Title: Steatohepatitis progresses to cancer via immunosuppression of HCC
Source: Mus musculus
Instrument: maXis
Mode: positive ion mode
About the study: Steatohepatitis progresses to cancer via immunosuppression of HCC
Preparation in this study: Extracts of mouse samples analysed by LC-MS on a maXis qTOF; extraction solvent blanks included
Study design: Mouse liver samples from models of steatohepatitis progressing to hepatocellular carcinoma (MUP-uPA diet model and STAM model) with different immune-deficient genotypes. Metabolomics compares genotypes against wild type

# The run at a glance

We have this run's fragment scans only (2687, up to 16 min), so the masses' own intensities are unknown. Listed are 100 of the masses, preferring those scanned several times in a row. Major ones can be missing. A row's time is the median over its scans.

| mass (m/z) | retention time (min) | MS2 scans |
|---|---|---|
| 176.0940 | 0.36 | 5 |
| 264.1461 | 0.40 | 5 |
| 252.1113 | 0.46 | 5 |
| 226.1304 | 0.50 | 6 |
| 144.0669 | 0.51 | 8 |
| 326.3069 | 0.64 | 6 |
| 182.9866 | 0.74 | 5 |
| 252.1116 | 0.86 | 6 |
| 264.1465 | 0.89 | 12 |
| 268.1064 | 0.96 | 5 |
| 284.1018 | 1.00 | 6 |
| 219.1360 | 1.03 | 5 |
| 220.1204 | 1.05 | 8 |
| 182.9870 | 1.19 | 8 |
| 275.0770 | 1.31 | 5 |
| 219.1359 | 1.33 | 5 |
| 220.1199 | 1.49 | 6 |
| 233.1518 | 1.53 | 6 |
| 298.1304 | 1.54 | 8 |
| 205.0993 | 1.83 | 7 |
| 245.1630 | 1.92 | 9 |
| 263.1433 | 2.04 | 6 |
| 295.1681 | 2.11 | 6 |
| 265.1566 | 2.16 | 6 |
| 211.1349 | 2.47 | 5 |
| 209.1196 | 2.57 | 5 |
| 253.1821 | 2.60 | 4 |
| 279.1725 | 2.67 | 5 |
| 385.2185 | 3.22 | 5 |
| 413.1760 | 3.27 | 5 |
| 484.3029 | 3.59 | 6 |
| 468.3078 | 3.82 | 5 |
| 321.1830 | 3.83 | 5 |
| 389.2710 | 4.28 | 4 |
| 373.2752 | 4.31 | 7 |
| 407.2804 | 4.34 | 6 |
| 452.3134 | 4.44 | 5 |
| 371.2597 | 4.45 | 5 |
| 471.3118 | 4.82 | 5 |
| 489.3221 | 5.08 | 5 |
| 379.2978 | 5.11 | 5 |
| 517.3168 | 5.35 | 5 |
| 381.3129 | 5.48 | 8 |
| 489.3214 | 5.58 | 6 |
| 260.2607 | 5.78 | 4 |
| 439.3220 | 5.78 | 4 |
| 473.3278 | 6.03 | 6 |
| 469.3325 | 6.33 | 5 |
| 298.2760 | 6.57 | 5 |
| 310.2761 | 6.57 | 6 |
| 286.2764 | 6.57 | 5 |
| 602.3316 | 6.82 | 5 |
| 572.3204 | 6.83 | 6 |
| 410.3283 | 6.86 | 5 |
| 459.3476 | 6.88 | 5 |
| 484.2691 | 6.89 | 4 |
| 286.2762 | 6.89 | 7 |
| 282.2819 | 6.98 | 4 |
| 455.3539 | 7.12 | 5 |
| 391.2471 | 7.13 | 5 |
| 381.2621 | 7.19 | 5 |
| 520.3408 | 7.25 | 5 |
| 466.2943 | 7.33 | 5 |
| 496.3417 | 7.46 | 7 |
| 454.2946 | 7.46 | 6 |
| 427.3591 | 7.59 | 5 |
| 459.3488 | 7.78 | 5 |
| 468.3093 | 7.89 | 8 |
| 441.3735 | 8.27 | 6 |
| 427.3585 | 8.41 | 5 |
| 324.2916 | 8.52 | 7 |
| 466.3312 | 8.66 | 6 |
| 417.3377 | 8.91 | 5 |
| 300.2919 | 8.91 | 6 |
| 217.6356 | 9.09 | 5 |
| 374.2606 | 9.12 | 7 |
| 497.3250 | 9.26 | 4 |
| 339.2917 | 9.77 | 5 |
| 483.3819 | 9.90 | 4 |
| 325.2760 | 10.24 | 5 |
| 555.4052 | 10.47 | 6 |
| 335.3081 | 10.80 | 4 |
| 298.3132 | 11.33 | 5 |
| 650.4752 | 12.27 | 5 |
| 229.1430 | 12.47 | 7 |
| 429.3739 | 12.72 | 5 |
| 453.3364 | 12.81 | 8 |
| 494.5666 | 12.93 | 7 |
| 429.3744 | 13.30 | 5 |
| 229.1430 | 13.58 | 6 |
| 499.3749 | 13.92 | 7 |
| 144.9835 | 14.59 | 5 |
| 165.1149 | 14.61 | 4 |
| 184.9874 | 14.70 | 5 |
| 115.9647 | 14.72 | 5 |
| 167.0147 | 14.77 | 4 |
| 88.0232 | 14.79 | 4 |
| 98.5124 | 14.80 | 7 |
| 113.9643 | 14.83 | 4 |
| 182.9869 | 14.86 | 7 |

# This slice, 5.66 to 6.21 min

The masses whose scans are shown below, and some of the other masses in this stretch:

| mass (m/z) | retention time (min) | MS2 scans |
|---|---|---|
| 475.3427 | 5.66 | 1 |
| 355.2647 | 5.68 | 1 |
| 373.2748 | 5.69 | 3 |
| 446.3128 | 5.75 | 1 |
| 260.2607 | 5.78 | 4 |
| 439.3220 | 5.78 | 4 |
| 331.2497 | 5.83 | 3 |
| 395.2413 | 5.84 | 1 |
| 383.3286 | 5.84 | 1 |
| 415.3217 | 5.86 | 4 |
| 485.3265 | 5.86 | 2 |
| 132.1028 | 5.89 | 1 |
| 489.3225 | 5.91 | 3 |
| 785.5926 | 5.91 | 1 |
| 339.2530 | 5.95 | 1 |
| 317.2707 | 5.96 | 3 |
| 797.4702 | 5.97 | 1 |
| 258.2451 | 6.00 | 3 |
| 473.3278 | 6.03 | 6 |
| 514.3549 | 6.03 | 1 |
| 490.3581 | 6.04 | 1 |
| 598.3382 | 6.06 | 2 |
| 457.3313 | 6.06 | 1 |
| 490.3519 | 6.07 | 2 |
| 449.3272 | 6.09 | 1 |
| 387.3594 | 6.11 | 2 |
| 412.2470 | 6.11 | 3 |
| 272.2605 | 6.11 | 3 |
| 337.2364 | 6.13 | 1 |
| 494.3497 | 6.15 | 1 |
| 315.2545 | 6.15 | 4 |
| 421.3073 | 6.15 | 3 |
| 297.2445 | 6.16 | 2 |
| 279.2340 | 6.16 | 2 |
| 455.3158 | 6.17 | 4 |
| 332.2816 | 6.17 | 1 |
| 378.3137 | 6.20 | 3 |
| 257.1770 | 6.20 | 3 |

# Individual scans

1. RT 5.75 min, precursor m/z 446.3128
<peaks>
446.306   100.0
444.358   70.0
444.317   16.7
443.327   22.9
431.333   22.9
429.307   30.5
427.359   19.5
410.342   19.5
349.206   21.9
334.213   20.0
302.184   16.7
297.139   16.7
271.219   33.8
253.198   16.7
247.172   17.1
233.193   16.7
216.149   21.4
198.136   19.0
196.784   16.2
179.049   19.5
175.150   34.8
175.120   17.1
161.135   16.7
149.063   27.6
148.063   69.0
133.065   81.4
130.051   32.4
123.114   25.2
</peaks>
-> Low-mass fragments fit 130.051 C5H8NO3+. No confident formula. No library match.

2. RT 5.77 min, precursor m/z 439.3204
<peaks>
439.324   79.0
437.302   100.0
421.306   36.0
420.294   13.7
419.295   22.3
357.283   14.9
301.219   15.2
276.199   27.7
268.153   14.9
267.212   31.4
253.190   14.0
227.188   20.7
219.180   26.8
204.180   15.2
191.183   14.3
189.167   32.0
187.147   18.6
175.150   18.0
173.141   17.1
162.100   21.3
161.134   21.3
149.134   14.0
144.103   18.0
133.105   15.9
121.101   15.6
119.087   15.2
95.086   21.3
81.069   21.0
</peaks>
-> Best ion formula, uncertain: C29H43O3+. A better scan would help confirm this.

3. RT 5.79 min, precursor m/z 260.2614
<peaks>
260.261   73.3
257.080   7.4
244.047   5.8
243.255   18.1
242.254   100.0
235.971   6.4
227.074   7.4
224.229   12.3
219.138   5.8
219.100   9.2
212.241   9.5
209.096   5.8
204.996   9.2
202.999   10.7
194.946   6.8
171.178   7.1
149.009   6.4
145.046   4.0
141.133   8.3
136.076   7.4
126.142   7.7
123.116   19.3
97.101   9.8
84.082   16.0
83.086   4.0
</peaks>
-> Best ion formula, uncertain: C15H34NO2+. A better scan would help confirm this.

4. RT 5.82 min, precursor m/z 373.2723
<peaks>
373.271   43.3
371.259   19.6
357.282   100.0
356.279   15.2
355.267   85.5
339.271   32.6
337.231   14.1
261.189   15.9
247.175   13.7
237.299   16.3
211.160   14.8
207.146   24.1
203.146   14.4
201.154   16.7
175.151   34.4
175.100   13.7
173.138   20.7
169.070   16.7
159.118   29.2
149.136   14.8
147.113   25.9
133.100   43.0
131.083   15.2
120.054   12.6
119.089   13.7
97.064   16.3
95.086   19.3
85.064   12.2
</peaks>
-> Composition C24H37O3+; not identified further. A better scan would help confirm this. Much of the strong signal is not assigned to this ion.

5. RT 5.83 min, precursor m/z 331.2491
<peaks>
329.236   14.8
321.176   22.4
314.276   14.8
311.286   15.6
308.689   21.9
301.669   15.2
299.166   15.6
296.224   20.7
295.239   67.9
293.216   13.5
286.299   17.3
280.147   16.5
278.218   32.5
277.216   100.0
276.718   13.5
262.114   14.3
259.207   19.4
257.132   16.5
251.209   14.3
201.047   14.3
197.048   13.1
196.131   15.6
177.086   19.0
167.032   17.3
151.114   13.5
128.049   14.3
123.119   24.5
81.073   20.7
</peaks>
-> Neutral losses: 3 H2O to 277.216. Best ion formula, uncertain: C18H35O5+. A better scan would help confirm this. Much of the strong signal is not assigned to this ion.

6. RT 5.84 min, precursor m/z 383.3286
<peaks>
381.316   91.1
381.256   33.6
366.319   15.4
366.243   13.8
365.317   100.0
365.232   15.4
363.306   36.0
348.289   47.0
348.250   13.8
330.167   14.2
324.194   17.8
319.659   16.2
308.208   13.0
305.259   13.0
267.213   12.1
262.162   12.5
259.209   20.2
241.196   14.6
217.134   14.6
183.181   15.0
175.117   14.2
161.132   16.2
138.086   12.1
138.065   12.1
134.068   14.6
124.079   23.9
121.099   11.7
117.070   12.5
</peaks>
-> Neutral losses: H2O to 365.317. Best ion formula, uncertain: C22H43N2O3+. A better scan would help confirm this. Much of the strong signal is not assigned to this ion.

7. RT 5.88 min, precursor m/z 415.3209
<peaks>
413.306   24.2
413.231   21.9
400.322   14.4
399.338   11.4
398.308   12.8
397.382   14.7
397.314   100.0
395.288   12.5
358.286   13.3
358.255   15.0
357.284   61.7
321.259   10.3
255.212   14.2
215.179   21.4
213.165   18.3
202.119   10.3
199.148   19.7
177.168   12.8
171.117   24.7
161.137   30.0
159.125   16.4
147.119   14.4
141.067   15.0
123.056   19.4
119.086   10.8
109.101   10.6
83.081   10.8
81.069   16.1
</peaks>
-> Assigned ions: 397.314 C27H41O2+, 171.117 C13H15+. Composition C27H43O3+; not identified further.

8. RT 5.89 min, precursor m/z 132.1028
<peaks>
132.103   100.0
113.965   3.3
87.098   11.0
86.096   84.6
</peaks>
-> [M+H]+ of C6H13NO2; a weak lead is Leucine, CC(C)CC(N)C(=O)O or something close to it. Class: Carboxylic acids and derivatives.

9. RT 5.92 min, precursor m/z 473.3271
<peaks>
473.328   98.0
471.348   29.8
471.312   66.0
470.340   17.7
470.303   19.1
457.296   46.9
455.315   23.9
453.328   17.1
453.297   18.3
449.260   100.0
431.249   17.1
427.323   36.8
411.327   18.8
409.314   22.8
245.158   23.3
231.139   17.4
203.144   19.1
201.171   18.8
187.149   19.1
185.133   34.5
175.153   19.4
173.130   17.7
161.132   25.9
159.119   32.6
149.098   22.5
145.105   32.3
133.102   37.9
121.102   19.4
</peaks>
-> Neutral losses: H2O to 455.315, CH2O2 to 427.323, CH2O2 + H2O to 409.314. Peaks explained: 457.296 C28H41O5+, 427.323 C28H43O3+, 185.133 C14H17+, 133.102 C10H13+. Best ion formula, uncertain: C29H45O5+.

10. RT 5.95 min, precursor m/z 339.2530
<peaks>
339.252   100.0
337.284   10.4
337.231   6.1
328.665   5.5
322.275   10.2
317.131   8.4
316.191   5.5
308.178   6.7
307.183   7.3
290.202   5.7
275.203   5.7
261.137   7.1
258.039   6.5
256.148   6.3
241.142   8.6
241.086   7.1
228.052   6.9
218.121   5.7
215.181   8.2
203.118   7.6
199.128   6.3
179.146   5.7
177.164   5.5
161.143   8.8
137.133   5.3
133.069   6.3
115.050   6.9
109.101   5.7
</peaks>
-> Best ion formula, uncertain: C20H35O4+. A better scan would help confirm this.

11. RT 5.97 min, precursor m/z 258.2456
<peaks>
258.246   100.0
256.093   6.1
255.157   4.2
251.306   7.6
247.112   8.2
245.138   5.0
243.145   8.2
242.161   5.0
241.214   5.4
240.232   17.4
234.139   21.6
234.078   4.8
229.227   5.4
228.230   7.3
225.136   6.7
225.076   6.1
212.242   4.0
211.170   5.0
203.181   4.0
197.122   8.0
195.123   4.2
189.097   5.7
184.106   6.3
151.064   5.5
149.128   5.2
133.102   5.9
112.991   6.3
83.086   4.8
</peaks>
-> Best ion formula, uncertain: C15H32NO2+. A better scan would help confirm this.

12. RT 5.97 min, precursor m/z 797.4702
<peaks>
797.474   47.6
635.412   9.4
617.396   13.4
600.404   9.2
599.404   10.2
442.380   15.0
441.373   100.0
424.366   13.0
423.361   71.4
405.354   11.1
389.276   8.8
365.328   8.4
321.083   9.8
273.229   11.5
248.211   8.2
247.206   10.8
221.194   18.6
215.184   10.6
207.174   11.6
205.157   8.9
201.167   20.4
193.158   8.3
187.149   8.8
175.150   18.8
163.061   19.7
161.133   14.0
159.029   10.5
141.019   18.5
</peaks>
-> Peaks explained: 441.373 C30H49O2+, 423.361 C30H47O+, 175.150 C13H19+, 163.061 C6H11O5+. [M+H]+ of C42H68O14; a weak lead is Soyasaponin III, CC1(C)CC(O)C2(C)CCC3(C)C(=CCC4C5(C)CCC(OC6OC(C(=O)O)C(O)C(O)C6OC6OC(CO)C(O)C(O)C6O)C(C)(CO)C5CCC43C)C2C1 or something close to it.
Structure candidates for C42H68O14 [M+H]+, most likely first: 0.38 Soyasaponin III, CC1(C)CC(O)C2(C)CCC3(C)C(=CCC4C5(C)CCC(OC6OC(C(=O)O)C(O)C(O)C6OC6OC(CO)C(O)C(O)C6O)C(C)(CO)C5CCC43C)C2C1; 0.13 CC1(C)CC2C3=CCC4C5(C)CCC(OC6OC(C(=O)O)C(O)C(O)C6OC6OC(CO)C(O)C(O)C6O)C(C)(CO)C5CCC4(C)C3(C)CCC2(C)CC1O; 0.49 not listed

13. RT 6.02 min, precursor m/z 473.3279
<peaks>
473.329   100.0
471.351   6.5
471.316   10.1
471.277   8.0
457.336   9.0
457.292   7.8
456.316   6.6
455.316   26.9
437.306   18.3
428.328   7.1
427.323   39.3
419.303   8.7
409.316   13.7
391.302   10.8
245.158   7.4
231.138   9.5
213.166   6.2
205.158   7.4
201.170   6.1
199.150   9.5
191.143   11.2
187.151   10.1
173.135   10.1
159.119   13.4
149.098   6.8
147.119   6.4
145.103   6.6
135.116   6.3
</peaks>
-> Neutral losses: H2O to 455.316, 2 H2O to 437.306, CH2O2 to 427.323. Assigned product ions: 455.316 C29H43O4+, 437.306 C29H41O3+, 427.323 C28H43O3+, 191.143 C13H19O+. C29H45O5+; most likely C29H44O5 as [M+H]+. No structure assigned.

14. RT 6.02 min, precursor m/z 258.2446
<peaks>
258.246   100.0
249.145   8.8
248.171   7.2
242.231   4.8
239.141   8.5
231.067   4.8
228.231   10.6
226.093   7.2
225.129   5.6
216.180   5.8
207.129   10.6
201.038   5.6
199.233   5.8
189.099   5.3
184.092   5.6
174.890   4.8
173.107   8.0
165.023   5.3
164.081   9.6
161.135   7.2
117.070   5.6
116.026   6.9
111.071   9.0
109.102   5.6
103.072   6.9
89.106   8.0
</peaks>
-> Best ion formula, uncertain: C15H32NO2+. A better scan would help confirm this.

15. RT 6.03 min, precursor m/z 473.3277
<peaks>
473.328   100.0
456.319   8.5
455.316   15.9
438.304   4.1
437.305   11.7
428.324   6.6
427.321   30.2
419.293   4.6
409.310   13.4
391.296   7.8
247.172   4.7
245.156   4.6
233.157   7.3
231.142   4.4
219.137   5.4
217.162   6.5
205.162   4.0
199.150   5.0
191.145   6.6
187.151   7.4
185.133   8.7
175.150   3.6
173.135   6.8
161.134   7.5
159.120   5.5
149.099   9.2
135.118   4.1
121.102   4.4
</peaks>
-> Neutral losses: H2O to 455.316, 2 H2O to 437.305, CH2O2 to 427.321, CH2O2 + H2O to 409.310. Fragments: 455.316 C29H43O4+, 437.305 C29H41O3+, 427.321 C28H43O3+, 409.310 C28H41O2+, 185.133 C14H17+, 161.134 C12H17+. C29H45O5+; most likely C29H44O5 as [M+H]+. No structure assigned.

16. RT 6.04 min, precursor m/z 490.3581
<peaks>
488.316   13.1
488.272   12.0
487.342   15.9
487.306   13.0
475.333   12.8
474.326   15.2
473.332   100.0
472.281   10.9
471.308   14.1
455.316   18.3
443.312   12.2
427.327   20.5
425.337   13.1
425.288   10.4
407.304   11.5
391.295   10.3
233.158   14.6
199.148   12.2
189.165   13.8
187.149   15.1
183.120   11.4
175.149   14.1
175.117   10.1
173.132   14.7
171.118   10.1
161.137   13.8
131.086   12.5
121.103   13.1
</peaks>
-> Comes out with scan 13, and the two masses fit one molecule, C29H44O5, as [M+H]+ there and [M+NH4]+ here. The ion is then C29H48NO5+.

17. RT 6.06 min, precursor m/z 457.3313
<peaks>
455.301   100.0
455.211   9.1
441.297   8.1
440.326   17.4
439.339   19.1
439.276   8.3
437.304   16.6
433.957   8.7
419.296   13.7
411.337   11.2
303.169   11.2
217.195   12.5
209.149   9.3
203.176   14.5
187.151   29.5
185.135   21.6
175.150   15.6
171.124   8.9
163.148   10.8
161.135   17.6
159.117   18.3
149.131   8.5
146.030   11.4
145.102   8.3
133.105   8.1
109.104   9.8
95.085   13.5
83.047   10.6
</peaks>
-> Fragment formulas: 217.195 C16H25+, 185.135 C14H17+, 175.150 C13H19+, 163.148 C12H19+, 159.117 C12H15+, 95.085 C7H11+. Best ion formula, uncertain: C29H45O4+. Much of the strong signal is not assigned to this ion.

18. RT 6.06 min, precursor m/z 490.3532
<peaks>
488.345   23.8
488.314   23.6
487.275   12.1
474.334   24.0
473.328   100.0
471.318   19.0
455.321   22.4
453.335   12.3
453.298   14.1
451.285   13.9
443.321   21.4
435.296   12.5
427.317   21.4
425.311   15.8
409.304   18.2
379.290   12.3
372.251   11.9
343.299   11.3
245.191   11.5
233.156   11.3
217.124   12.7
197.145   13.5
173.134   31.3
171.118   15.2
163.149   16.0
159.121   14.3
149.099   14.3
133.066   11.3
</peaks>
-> Comes out with scan 13, and together they fit one molecule, C29H44O5, as [M+H]+ there and [M+NH4]+ here. So this ion is probably C29H48NO5+.
Structure candidates for C29H44O5 [M+NH4]+, most likely first: 0.14 C=C(C)C1CCC2(C(=O)O)CCC3(C)C(CCC4C5(C)C(O)OC(=O)C(C)(C)C5CCC43C)C12; 0.86 not listed

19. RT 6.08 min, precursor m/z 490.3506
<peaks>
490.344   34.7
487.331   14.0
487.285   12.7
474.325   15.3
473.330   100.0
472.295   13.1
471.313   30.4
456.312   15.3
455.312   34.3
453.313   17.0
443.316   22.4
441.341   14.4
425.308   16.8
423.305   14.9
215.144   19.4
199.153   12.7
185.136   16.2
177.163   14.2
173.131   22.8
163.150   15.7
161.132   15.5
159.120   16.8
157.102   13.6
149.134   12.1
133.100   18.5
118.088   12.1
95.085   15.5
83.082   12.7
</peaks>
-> Elutes with scan 13, and the two masses fit one molecule, C29H44O5, as [M+H]+ there and [M+NH4]+ here. The ion is then C29H48NO5+.

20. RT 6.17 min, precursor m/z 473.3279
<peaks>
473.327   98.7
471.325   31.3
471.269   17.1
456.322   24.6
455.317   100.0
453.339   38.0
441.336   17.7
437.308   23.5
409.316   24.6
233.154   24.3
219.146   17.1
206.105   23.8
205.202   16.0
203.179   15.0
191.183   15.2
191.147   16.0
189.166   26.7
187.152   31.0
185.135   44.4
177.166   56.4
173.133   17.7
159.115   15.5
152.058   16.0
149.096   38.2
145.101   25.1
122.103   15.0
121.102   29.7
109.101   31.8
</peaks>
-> Neutral losses: H2O to 455.317, 2 H2O to 437.308. Fragments: 455.317 C29H43O4+, 185.135 C14H17+, 177.166 C13H21+, 149.096 C10H13O+. Best ion formula, uncertain: C29H45O5+.

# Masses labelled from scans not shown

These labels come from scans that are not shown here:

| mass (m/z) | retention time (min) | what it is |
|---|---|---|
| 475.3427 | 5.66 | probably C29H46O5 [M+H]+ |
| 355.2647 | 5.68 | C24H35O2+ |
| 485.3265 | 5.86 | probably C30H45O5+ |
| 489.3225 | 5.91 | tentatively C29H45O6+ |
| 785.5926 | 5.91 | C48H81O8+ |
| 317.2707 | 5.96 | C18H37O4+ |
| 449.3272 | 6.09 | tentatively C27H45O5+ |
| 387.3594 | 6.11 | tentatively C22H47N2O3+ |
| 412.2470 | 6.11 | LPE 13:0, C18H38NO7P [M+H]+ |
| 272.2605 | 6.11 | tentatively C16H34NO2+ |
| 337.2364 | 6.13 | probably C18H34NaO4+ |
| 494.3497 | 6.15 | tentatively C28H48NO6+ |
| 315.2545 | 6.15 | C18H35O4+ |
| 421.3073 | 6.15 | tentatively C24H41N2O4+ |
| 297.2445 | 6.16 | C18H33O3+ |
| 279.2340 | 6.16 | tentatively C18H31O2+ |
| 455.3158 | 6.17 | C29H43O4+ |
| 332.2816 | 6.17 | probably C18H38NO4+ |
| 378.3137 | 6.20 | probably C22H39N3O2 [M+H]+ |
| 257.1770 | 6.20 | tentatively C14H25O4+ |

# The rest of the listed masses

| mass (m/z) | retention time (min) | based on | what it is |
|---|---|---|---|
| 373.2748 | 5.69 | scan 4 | probably C24H37O3+ (the spectrum may be mixed) |
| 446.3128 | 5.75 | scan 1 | unlabelled |
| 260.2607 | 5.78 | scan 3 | tentatively C15H34NO2+ |
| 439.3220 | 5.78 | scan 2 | tentatively C29H43O3+ |
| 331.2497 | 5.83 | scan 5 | tentatively C18H35O5+ (the spectrum may be mixed) |
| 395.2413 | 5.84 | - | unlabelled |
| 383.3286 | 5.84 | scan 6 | tentatively C22H43N2O3+ (the spectrum may be mixed) |
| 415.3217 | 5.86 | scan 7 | probably C27H43O3+ |
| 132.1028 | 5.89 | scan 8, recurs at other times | tentatively Leucine or an isomer, C6H13NO2 [M+H]+ (perhaps background, or a peak's tail) |
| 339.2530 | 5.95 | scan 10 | tentatively C20H35O4+ |
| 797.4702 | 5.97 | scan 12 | tentatively Soyasaponin III or an isomer, C42H68O14 [M+H]+ |
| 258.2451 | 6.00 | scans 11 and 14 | tentatively C15H32NO2+ |
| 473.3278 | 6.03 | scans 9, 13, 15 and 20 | probably C29H44O5 [M+H]+ |
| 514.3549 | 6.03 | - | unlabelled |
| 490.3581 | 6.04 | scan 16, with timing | probably [M+NH4]+ of the molecule that gives 473.3278 (C29H44O5) |
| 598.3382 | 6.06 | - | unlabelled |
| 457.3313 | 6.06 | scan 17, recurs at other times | tentatively C29H45O4+ (the spectrum may be mixed) (perhaps background, or a peak's tail) |
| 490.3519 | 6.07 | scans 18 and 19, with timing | probably [M+NH4]+ of the molecule that gives 473.3278 (C29H44O5) |

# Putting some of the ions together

- At 6.03 min, 3 masses probably come from one molecule, C29H44O5: 473.3278 [M+H]+, 490.3519 [M+NH4]+ and 490.3581 [M+NH4]+.